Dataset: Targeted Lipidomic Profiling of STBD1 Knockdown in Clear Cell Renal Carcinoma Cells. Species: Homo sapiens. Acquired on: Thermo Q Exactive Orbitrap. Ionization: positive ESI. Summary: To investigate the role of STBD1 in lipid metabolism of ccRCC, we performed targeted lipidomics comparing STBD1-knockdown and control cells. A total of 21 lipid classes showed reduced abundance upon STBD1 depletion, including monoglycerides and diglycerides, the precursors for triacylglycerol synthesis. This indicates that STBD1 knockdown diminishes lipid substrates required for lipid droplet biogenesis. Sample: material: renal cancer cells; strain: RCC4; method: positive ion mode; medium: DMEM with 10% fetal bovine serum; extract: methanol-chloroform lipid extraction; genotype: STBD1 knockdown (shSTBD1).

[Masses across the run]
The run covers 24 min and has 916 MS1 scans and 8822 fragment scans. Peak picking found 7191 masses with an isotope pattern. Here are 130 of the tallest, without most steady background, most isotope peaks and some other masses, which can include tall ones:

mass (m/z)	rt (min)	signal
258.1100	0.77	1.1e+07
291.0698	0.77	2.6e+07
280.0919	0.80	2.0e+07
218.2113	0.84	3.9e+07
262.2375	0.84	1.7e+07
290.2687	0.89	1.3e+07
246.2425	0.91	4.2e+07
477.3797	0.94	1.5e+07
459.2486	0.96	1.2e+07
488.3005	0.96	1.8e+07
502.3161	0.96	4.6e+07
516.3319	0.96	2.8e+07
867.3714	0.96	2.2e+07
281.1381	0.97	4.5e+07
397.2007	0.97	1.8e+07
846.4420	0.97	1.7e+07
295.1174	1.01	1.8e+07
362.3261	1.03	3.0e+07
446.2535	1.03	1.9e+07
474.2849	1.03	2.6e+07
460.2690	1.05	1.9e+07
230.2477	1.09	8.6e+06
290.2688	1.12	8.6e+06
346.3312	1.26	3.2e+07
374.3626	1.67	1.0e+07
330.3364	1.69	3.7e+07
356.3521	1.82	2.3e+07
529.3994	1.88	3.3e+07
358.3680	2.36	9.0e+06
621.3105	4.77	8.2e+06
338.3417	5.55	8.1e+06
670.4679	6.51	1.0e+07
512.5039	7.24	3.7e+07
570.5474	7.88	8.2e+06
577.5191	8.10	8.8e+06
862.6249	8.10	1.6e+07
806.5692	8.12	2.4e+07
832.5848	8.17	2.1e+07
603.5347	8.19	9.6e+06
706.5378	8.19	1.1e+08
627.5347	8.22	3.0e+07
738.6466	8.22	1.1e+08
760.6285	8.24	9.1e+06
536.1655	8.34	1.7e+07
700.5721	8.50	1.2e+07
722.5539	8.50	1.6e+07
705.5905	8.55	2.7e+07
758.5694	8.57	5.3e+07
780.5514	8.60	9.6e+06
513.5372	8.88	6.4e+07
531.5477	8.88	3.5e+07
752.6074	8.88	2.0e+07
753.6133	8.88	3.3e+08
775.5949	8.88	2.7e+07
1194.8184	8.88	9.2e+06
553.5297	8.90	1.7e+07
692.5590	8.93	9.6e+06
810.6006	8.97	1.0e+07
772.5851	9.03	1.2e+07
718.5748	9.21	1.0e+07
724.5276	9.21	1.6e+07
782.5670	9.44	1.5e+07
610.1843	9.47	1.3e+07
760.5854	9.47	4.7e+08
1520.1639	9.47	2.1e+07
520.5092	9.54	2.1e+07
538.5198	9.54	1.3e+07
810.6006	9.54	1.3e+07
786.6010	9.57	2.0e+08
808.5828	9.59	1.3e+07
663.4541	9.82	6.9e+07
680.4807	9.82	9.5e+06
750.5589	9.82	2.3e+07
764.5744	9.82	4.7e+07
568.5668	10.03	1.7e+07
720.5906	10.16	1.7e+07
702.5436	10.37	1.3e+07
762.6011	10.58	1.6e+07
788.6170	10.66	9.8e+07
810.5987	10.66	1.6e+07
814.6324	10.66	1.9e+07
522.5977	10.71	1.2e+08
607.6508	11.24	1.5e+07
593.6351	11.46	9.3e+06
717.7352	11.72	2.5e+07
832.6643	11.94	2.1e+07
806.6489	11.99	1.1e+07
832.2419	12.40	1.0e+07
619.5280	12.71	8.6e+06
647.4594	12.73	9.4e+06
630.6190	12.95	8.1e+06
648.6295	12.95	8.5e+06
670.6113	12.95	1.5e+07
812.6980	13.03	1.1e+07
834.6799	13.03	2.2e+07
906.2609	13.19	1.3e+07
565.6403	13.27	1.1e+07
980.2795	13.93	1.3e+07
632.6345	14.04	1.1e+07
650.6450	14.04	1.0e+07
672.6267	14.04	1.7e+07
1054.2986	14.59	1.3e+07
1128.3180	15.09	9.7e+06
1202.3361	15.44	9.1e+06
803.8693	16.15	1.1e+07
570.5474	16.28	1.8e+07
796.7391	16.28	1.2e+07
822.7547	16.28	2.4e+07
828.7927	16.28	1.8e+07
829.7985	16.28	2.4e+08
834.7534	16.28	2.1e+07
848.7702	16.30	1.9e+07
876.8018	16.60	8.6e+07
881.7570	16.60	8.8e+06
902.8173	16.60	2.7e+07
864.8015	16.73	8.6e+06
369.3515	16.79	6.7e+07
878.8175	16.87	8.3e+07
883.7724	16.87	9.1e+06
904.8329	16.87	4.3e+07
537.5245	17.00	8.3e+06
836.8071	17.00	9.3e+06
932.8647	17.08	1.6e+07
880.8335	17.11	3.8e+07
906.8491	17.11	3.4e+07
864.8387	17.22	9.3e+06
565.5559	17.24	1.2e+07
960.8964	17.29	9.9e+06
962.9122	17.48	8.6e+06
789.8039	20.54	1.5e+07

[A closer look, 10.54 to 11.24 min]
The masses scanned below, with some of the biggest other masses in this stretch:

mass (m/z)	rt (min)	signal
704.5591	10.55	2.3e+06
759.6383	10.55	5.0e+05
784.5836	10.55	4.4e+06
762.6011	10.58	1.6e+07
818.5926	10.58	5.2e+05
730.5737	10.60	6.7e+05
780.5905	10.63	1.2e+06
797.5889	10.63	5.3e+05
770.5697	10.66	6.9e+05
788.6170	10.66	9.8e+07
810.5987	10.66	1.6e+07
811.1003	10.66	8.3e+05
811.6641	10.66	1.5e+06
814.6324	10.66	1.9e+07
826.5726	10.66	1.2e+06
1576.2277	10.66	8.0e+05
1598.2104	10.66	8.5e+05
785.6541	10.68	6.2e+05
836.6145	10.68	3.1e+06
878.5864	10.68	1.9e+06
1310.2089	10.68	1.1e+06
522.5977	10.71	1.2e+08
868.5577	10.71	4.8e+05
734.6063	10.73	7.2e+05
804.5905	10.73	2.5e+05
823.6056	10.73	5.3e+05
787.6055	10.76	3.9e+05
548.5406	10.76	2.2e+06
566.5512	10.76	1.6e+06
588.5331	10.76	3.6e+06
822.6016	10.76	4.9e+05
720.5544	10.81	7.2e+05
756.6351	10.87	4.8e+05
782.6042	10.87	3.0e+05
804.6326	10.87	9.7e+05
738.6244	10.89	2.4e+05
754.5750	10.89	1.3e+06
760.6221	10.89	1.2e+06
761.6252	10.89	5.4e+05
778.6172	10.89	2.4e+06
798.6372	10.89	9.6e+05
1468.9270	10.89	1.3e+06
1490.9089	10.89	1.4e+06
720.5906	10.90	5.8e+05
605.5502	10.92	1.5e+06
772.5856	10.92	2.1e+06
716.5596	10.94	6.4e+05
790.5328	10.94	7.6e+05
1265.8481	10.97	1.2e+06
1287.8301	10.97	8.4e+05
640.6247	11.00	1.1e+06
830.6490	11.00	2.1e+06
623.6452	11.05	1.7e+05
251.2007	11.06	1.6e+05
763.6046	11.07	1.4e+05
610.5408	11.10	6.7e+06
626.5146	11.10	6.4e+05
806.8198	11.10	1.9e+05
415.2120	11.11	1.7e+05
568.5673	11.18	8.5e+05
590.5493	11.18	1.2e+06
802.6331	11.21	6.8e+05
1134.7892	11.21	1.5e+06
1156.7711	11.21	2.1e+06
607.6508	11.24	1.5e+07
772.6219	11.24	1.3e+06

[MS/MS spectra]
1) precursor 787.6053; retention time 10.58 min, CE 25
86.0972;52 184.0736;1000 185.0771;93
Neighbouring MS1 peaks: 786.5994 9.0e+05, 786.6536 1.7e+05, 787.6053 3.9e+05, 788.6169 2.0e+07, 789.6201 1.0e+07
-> Ion formula C44H85NO8P+; adduct and structure open. Estimated probability 0.93. Class: Glycerophospholipids. The selected precursor is its M+1 isotope peak.

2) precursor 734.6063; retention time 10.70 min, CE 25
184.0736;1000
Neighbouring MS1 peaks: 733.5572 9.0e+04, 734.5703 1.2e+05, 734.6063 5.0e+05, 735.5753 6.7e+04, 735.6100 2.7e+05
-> Likely formula C41H84NO7P ([M+H]+, ion C41H85NO7P+). Estimated probability 0.99.
Peaks:
184.0736: C5H15NO4P+

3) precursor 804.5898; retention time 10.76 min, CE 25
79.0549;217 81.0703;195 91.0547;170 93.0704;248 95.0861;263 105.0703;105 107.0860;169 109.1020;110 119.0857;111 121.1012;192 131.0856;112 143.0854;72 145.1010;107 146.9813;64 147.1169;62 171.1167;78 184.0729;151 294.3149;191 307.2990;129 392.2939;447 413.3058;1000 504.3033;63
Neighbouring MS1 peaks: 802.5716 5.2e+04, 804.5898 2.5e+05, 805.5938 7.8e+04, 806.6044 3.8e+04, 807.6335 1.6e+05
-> Ion formula C47H83NO7P+; adduct and structure open. Estimated probability 0.99.
Peaks:
79.0549: C6H7+
81.0703: C6H9+
91.0547: C7H7+
93.0704: C7H9+
95.0861: C7H11+
105.0703: C8H9+
107.0860: C8H11+
109.1020: C8H13+
119.0857: C9H11+
121.1012: C9H13+
131.0856: C10H11+
143.0854: C11H11+
145.1010: C11H13+
147.1169: C11H15+
392.2939: C20H43NO4P+

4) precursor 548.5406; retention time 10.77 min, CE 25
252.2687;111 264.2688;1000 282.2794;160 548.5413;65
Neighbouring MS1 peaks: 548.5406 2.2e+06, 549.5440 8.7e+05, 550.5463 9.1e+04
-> ceramide; Cer 18:1;O2/18:0; C36H71NO3; [M+H-H2O]+.

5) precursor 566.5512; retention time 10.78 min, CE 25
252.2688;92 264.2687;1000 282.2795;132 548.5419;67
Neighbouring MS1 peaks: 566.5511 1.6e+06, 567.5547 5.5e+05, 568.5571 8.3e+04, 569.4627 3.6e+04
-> Appears at about the same time as scan 4, and together they fit one molecule, C36H71NO3, as [M+H-H2O]+ there and [M+H]+ here. The fragments point to ceramide: Cer 18:1;O2/18:0, C36H71NO3, [M+H]+.
Peaks:
548.5419: C36H70NO2+ (loss of H2O)

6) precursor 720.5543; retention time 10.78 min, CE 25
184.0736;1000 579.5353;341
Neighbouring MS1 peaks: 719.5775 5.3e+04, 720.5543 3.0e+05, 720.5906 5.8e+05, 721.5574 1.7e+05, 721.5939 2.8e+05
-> Ion formula C39H79NO8P+; adduct and structure open. Estimated probability 0.99.
Peaks:
184.0736: C5H15NO4P+

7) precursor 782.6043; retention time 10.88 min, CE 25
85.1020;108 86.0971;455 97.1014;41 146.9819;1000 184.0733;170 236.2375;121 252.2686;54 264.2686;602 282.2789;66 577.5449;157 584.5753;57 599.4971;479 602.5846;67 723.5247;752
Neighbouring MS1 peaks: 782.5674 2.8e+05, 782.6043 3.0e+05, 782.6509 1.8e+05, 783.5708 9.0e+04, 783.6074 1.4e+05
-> Likely formula C43H86NO7P ([M+Na]+, ion C43H86NNaO7P+). The spectrum may be mixed.

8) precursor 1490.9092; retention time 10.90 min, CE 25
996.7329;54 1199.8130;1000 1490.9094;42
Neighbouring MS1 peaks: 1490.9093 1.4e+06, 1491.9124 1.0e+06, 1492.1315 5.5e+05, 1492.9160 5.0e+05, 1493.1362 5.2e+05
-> Likely formula C73H133N3O26 ([M+Na]+, ion C73H133N3NaO26+). Estimated probability 0.83.
Possible structures for C73H133N3O26 [M+Na]+ (probability):
GM2 d18:1/24:0, CCCCCCCCCCCCCC=CC(O)C(COC1OC(CO)C(OC2OC(CO)C(OC3OC(CO)C(O)C(O)C3NC(C)=O)C(OC3(C(=O)O)CC(O)C(NC(C)=O)C(C(O)C(O)CO)O3)C2O)C(O)C1O)NC(=O)CCCCCCCCCCCCCCCCCCCCCCC, p=0.15
GM2 d20:1/22:0, CCCCCCCCCCCCCCCC=CC(O)C(COC1OC(CO)C(OC2OC(CO)C(OC3OC(CO)C(O)C(O)C3NC(C)=O)C(OC3(C(=O)O)CC(O)C(NC(C)=O)C(C(O)C(O)CO)O3)C2O)C(O)C1O)NC(=O)CCCCCCCCCCCCCCCCCCCCC, p=0.04
none of these, p=0.81

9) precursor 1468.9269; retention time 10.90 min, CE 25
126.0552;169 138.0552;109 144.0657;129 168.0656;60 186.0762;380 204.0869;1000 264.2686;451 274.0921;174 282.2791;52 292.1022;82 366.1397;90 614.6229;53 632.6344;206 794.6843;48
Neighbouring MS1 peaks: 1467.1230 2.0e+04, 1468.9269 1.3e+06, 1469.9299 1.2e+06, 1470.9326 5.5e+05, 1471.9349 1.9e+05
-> Appears at about the same time as scan 8, and together they fit one molecule, C73H133N3O26, as [M+Na]+ there and [M+H]+ here. [M+H]+ of C73H133N3O26; a weak lead is GM2 d18:1/24:0, CCCCCCCCCCCCCC=CC(O)C(COC1OC(CO)C(OC2OC(CO)C(OC3OC(CO)C(O)C(O)C3NC(C)=O)C(OC3(C(=O)O)CC(O)C(NC(C)=O)C(C(O)C(O)CO)O3)C2O)C(O)C1O)NC(=O)CCCCCCCCCCCCCCCCCCCCCCC or something close to it. Estimated probability 0.53. Class: Sphingolipids.
Possible structures for C73H133N3O26 [M+H]+ (probability):
GM2 d18:1/24:0, CCCCCCCCCCCCCC=CC(O)C(COC1OC(CO)C(OC2OC(CO)C(OC3OC(CO)C(O)C(O)C3NC(C)=O)C(OC3(C(=O)O)CC(O)C(NC(C)=O)C(C(O)C(O)CO)O3)C2O)C(O)C1O)NC(=O)CCCCCCCCCCCCCCCCCCCCCCC, p=0.37
none of these, p=0.63
Peaks:
126.0552: C6H8NO2+
138.0552: C7H8NO2+
144.0657: C6H10NO3+
168.0656: C8H10NO3+
186.0762: C8H12NO4+
204.0869: C8H14NO5+

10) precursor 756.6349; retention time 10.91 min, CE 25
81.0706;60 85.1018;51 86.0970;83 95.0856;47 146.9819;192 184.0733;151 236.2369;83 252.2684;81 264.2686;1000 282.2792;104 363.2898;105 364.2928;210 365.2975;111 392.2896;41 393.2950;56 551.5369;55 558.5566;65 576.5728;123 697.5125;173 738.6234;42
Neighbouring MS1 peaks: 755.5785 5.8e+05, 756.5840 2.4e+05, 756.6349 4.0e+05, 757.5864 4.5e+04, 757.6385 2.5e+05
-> Lipid: HexCer 18:1;O2/20:0 (C44H85NO8, [M+H]+).
Peaks:
81.0706: C6H9+
85.1018: C6H13+
95.0856: C7H11+
576.5728: C38H74NO2+

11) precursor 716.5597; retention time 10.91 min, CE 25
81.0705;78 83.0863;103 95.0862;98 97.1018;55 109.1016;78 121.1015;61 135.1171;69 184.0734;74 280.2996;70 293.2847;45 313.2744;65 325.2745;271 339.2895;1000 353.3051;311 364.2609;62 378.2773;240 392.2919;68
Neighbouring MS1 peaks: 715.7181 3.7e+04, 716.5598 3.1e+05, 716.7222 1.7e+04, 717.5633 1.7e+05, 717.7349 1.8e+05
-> Ion formula C40H79NO7P+; adduct and structure open.

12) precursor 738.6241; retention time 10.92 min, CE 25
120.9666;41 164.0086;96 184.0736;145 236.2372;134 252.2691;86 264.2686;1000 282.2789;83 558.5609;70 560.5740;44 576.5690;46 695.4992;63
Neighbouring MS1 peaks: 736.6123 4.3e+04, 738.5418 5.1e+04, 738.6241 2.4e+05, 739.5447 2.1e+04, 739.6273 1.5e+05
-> Elutes with scan 10, and together they fit one molecule, C44H85NO8, as [M+H]+ there and [M+H-H2O]+ here. That would make the ion C44H84NO7+.

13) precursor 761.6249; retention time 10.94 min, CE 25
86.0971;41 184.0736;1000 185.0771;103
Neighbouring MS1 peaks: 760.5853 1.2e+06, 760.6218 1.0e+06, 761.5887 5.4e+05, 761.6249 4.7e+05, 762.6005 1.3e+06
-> Probably PC O-35:1, C43H86NO7P, as [M+H]+. The selected precursor is its M+1 isotope peak. Estimated probability 0.86. The spectrum may be mixed.

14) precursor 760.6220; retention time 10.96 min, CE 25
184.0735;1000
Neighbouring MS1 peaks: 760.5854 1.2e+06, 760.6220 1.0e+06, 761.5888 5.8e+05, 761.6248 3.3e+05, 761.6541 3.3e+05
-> Appears at about the same time as scan 7, and the two masses fit one molecule, C43H86NO7P, as [M+Na]+ there and [M+H]+ here. [M+H]+ of PC O-35:1, C43H86NO7P. Estimated probability 0.93.
Peaks:
184.0735: C5H15NO4P+

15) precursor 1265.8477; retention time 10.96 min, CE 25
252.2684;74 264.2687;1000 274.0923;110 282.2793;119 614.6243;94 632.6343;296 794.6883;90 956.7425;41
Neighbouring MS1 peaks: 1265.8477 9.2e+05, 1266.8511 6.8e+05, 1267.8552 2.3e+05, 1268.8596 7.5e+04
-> Ion formula C65H121N2O21+; adduct and structure open.

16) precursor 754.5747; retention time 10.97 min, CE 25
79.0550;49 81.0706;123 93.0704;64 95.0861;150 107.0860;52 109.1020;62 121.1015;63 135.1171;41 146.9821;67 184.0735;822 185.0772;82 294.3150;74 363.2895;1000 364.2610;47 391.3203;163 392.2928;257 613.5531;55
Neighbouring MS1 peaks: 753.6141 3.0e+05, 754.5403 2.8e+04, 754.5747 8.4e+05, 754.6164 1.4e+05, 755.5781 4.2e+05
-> Ion formula C43H81NO7P+; adduct and structure open. Estimated probability 0.99.
Peaks:
79.0550: C6H7+
81.0706: C6H9+
93.0704: C7H9+
95.0861: C7H11+
107.0860: C8H11+
109.1020: C8H13+
121.1015: C9H13+
135.1171: C10H15+
184.0735: C5H15NO4P+
392.2928: C24H40O4+•

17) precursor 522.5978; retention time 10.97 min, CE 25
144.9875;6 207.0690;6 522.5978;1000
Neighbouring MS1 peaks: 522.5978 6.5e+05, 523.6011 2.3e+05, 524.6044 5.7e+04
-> Ion formula probably C36H76N+. This scan alone may not settle the call.

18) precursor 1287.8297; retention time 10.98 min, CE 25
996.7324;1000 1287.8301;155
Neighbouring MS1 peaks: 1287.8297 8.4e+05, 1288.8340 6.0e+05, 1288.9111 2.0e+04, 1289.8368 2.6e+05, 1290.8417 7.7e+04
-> Likely formula C65H120N2O21 ([M+Na]+, ion C65H120N2NaO21+). Estimated probability 0.82.
Possible structures for C65H120N2O21 [M+Na]+ (probability):
GM3 d18:1/24:0, CCCCCCCCCCCCCC=CC(O)C(COC1OC(CO)C(OC2OC(CO)C(O)C(OC3(C(=O)O)CC(O)C(NC(C)=O)C(C(O)C(O)CO)O3)C2O)C(O)C1O)NC(=O)CCCCCCCCCCCCCCCCCCCCCCC, p=0.14
CCCCCCCCCCCCCCCCCCCCCC=CC(O)C(COC1OC(CO)C(OC2OC(CO)C(O)C(OC3(C(=O)O)CC(O)C(NC(C)=O)C(C(O)C(O)CO)O3)C2O)C(O)C1O)NC(=O)CCCCCCCCCCCCCCC, p=0.05
CCCCCCCCCCCCCCCCCCCC=CC(O)C(COC1OC(CO)C(OC2OC(CO)C(O)C(OC3(C(=O)O)CC(O)C(NC(C)=O)C(C(O)C(O)CO)O3)C2O)C(O)C1O)NC(=O)CCCCCCCCCCCCCCCCC, p=0.04
GM3 d20:1/22:0, CCCCCCCCCCCCCCCC=CC(O)C(COC1OC(CO)C(OC2OC(CO)C(O)C(OC3(C(=O)O)CC(O)C(NC(C)=O)C(C(O)C(O)CO)O3)C2O)C(O)C1O)NC(=O)CCCCCCCCCCCCCCCCCCCCC, p=0.03
none of these, p=0.74

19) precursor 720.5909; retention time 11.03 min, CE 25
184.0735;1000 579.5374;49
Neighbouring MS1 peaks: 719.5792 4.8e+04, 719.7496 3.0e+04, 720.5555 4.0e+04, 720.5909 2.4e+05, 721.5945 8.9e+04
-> Probably PC O-32:0, C40H82NO7P, as [M+H]+. Estimated probability 0.86.
Peaks:
184.0735: C5H15NO4P+
579.5374: C37H71O4+

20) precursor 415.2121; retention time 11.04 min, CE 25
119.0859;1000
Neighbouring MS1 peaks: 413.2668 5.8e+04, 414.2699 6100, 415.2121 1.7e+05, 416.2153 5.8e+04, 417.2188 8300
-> Ion formula probably C24H31O6+. Estimated probability 0.71.
Possible structures for C24H30O6 [M+H]+ (probability):
Dimethyldibenzylidene sorbitol, Cc1ccc(C2OC3COC(c4ccc(C)c(C)c4)OC3C(C(O)CO)O2)cc1C, p=0.20
CCc1ccc(C2OC3COC(c4ccc(CC)cc4)OC3C(C(O)CO)O2)cc1, p=0.08
none of these, p=0.72
Peaks:
119.0859: C9H11+

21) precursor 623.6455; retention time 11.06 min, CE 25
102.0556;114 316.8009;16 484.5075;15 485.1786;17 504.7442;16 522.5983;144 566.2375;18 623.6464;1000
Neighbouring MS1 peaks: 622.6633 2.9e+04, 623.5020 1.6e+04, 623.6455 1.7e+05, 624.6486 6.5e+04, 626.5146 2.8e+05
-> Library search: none. Tentative formulas, best first: C40H83N2O2+ 0.73. The first would be C40H82N2O2 as [M+H]+. Under C40H83N2O2+: assigned ions: 522.5983 C36H76N+, 102.0556 C4H8NO2+.

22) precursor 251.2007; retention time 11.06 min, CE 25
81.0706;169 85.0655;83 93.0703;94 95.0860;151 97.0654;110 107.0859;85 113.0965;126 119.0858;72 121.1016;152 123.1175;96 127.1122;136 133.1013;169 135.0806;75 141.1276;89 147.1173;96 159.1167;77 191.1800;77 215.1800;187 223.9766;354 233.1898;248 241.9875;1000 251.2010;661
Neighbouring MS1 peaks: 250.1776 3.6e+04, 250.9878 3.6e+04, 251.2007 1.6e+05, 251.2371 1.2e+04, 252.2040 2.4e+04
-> Ion formula C16H27O2+; adduct and structure open.

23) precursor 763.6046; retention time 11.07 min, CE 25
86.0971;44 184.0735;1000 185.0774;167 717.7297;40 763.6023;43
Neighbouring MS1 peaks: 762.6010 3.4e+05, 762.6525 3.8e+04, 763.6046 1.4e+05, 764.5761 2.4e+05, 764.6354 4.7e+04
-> Probably PC 34:0, C42H84NO8P, as [M+H]+. The selected precursor is its M+1 isotope peak. Estimated probability 0.85.

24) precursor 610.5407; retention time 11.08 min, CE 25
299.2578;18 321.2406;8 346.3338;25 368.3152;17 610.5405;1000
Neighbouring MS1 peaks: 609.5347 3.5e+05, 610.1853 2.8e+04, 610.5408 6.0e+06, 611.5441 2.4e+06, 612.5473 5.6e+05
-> Likely siloxane background ion. This scan alone may not settle the call. Estimated probability 0.93.

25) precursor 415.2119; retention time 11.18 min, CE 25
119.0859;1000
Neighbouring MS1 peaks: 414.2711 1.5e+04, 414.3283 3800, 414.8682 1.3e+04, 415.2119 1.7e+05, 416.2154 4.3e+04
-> Ion formula probably C24H31O6+. Estimated probability 0.81.
Possible structures for C24H30O6 [M+H]+ (probability):
Dimethyldibenzylidene sorbitol, Cc1ccc(C2OC3COC(c4ccc(C)c(C)c4)OC3C(C(O)CO)O2)cc1C, p=0.28
CCc1ccc(C2OC3COC(c4ccc(CC)cc4)OC3C(C(O)CO)O2)cc1, p=0.07
none of these, p=0.65
Peaks:
119.0859: C9H11+

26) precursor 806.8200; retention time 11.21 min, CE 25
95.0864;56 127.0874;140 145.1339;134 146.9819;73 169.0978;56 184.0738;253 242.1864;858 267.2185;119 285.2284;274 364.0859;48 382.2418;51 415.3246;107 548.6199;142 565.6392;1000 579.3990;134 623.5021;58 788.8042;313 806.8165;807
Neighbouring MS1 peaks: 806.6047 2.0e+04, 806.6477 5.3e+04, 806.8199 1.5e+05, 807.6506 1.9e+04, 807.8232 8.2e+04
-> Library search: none. Formula: undetermined. Fragments with one fitting formula: 169.0978 C8H13N2O2+, 145.1339 C7H17N2O+, 127.0874 C6H11N2O+, 95.0864 C7H11+.

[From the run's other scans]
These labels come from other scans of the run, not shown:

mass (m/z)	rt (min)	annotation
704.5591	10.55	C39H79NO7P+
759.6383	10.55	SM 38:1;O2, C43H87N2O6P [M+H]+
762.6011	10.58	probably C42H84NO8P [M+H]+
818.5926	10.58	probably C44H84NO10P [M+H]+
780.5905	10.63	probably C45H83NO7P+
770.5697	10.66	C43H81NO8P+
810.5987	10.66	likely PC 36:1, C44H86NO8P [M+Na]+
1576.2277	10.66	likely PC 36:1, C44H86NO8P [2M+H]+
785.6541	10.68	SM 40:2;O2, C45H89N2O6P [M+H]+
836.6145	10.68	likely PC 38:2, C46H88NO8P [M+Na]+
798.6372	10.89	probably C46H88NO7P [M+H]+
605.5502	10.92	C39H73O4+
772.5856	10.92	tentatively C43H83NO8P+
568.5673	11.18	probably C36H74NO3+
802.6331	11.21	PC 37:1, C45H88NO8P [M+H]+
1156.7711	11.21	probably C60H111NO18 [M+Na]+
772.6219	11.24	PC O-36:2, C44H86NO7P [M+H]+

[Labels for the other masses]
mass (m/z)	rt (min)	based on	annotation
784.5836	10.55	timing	probably [M+Na]+ of the molecule that gives 762.6011 (C42H84NO8P)
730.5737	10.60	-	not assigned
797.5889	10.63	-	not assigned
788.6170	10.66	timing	probably [M+H]+ of the molecule that gives 810.5987 (likely PC 36:1)
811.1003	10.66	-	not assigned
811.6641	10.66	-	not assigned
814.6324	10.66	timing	probably [M+H]+ of the molecule that gives 836.6145 (likely PC 38:2)
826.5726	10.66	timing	probably [M+K]+ of the molecule that gives 810.5987 (likely PC 36:1)
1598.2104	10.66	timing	probably [2M+Na]+ of the molecule that gives 810.5987 (likely PC 36:1)
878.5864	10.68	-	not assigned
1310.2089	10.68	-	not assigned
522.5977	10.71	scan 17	tentatively C36H76N+
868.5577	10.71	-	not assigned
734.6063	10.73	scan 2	probably C41H84NO7P [M+H]+
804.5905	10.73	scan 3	C47H83NO7P+
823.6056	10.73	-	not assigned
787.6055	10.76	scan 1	perhaps an isotope peak of C44H85NO8P+
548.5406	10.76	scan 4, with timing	probably [M+H-H2O]+ of the molecule that gives 566.5512 (Cer 18:1;O2/18:0)
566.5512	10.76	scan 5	Cer 18:1;O2/18:0, C36H71NO3 [M+H]+
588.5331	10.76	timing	probably [M+Na]+ of the molecule that gives 566.5512 (Cer 18:1;O2/18:0)
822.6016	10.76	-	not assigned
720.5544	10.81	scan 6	C39H79NO8P+
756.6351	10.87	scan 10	HexCer 18:1;O2/20:0, C44H85NO8 [M+H]+
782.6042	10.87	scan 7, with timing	probably [M+Na]+ of the molecule that gives 760.6221 (PC O-35:1)
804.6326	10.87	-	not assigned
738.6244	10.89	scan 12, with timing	probably [M+H-H2O]+ of the molecule that gives 756.6351 (HexCer 18:1;O2/20:0)
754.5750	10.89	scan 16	C43H81NO7P+
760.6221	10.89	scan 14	PC O-35:1, C43H86NO7P [M+H]+
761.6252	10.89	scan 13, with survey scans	probably an isotope peak of 760.6221
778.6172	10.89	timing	probably [M+Na]+ of the molecule that gives 756.6351 (HexCer 18:1;O2/20:0)
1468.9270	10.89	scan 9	tentatively GM2 d18:1/24:0 or an isomer, C73H133N3O26 [M+H]+
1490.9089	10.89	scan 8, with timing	probably [M+Na]+ of the molecule that gives 1468.9270 (tentatively GM2 d18:1/24:0 or an isomer)
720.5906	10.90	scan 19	likely PC O-32:0, C40H82NO7P [M+H]+
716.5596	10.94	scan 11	probably C40H79NO7P+
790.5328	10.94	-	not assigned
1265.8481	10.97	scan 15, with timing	probably [M+H]+ of the molecule that gives 1287.8301 (C65H120N2O21)
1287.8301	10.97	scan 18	probably C65H120N2O21 [M+Na]+
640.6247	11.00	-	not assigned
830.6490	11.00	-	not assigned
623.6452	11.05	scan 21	not assigned
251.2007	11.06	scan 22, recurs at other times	probably C16H27O2+ (perhaps background, or a peak's tail)
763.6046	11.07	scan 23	perhaps an isotope peak of C42H85NO8P+
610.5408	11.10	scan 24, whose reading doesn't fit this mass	not assigned
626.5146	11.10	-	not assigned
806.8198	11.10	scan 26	not assigned
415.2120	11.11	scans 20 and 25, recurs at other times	tentatively C24H31O6+ (perhaps background, or a peak's tail)
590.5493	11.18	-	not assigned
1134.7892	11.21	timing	probably [M+H]+ of the molecule that gives 1156.7711 (C60H111NO18)
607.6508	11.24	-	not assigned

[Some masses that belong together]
- At 10.58 min, 2 masses probably come from one molecule, C42H84NO8P: 762.6011 [M+H]+ and 784.5836 [M+Na]+.
- At 10.66 min, 4 masses probably come from one molecule, likely PC 36:1 (C44H86NO8P): 810.5987 [M+Na]+, 788.6170 [M+H]+, 826.5726 [M+K]+ and 1598.2104 [2M+Na]+.
- At 10.68 min, 2 masses probably come from one molecule, likely PC 38:2 (C46H88NO8P): 836.6145 [M+Na]+ and 814.6324 [M+H]+.
- At 10.76 min, 3 masses probably come from one molecule, Cer 18:1;O2/18:0 (C36H71NO3): 566.5512 [M+H]+, 588.5331 [M+Na]+ and 548.5406 [M+H-H2O]+.
- At 10.87 min, 3 masses probably come from one molecule, HexCer 18:1;O2/20:0 (C44H85NO8): 756.6351 [M+H]+, 778.6172 [M+Na]+ and 738.6244 [M+H-H2O]+.
- At 10.89 min, 2 masses probably come from one molecule, PC O-35:1 (C43H86NO7P): 760.6221 [M+H]+ and 782.6042 [M+Na]+.
- At 10.89 min, 2 masses probably come from one molecule, tentatively GM2 d18:1/24:0 or an isomer (C73H133N3O26): 1468.9270 [M+H]+ and 1490.9089 [M+Na]+.
- At 10.97 min, 2 masses probably come from one molecule, C65H120N2O21: 1287.8301 [M+Na]+ and 1265.8481 [M+H]+.
- At 11.21 min, 2 masses probably come from one molecule, C60H111NO18: 1156.7711 [M+Na]+ and 1134.7892 [M+H]+.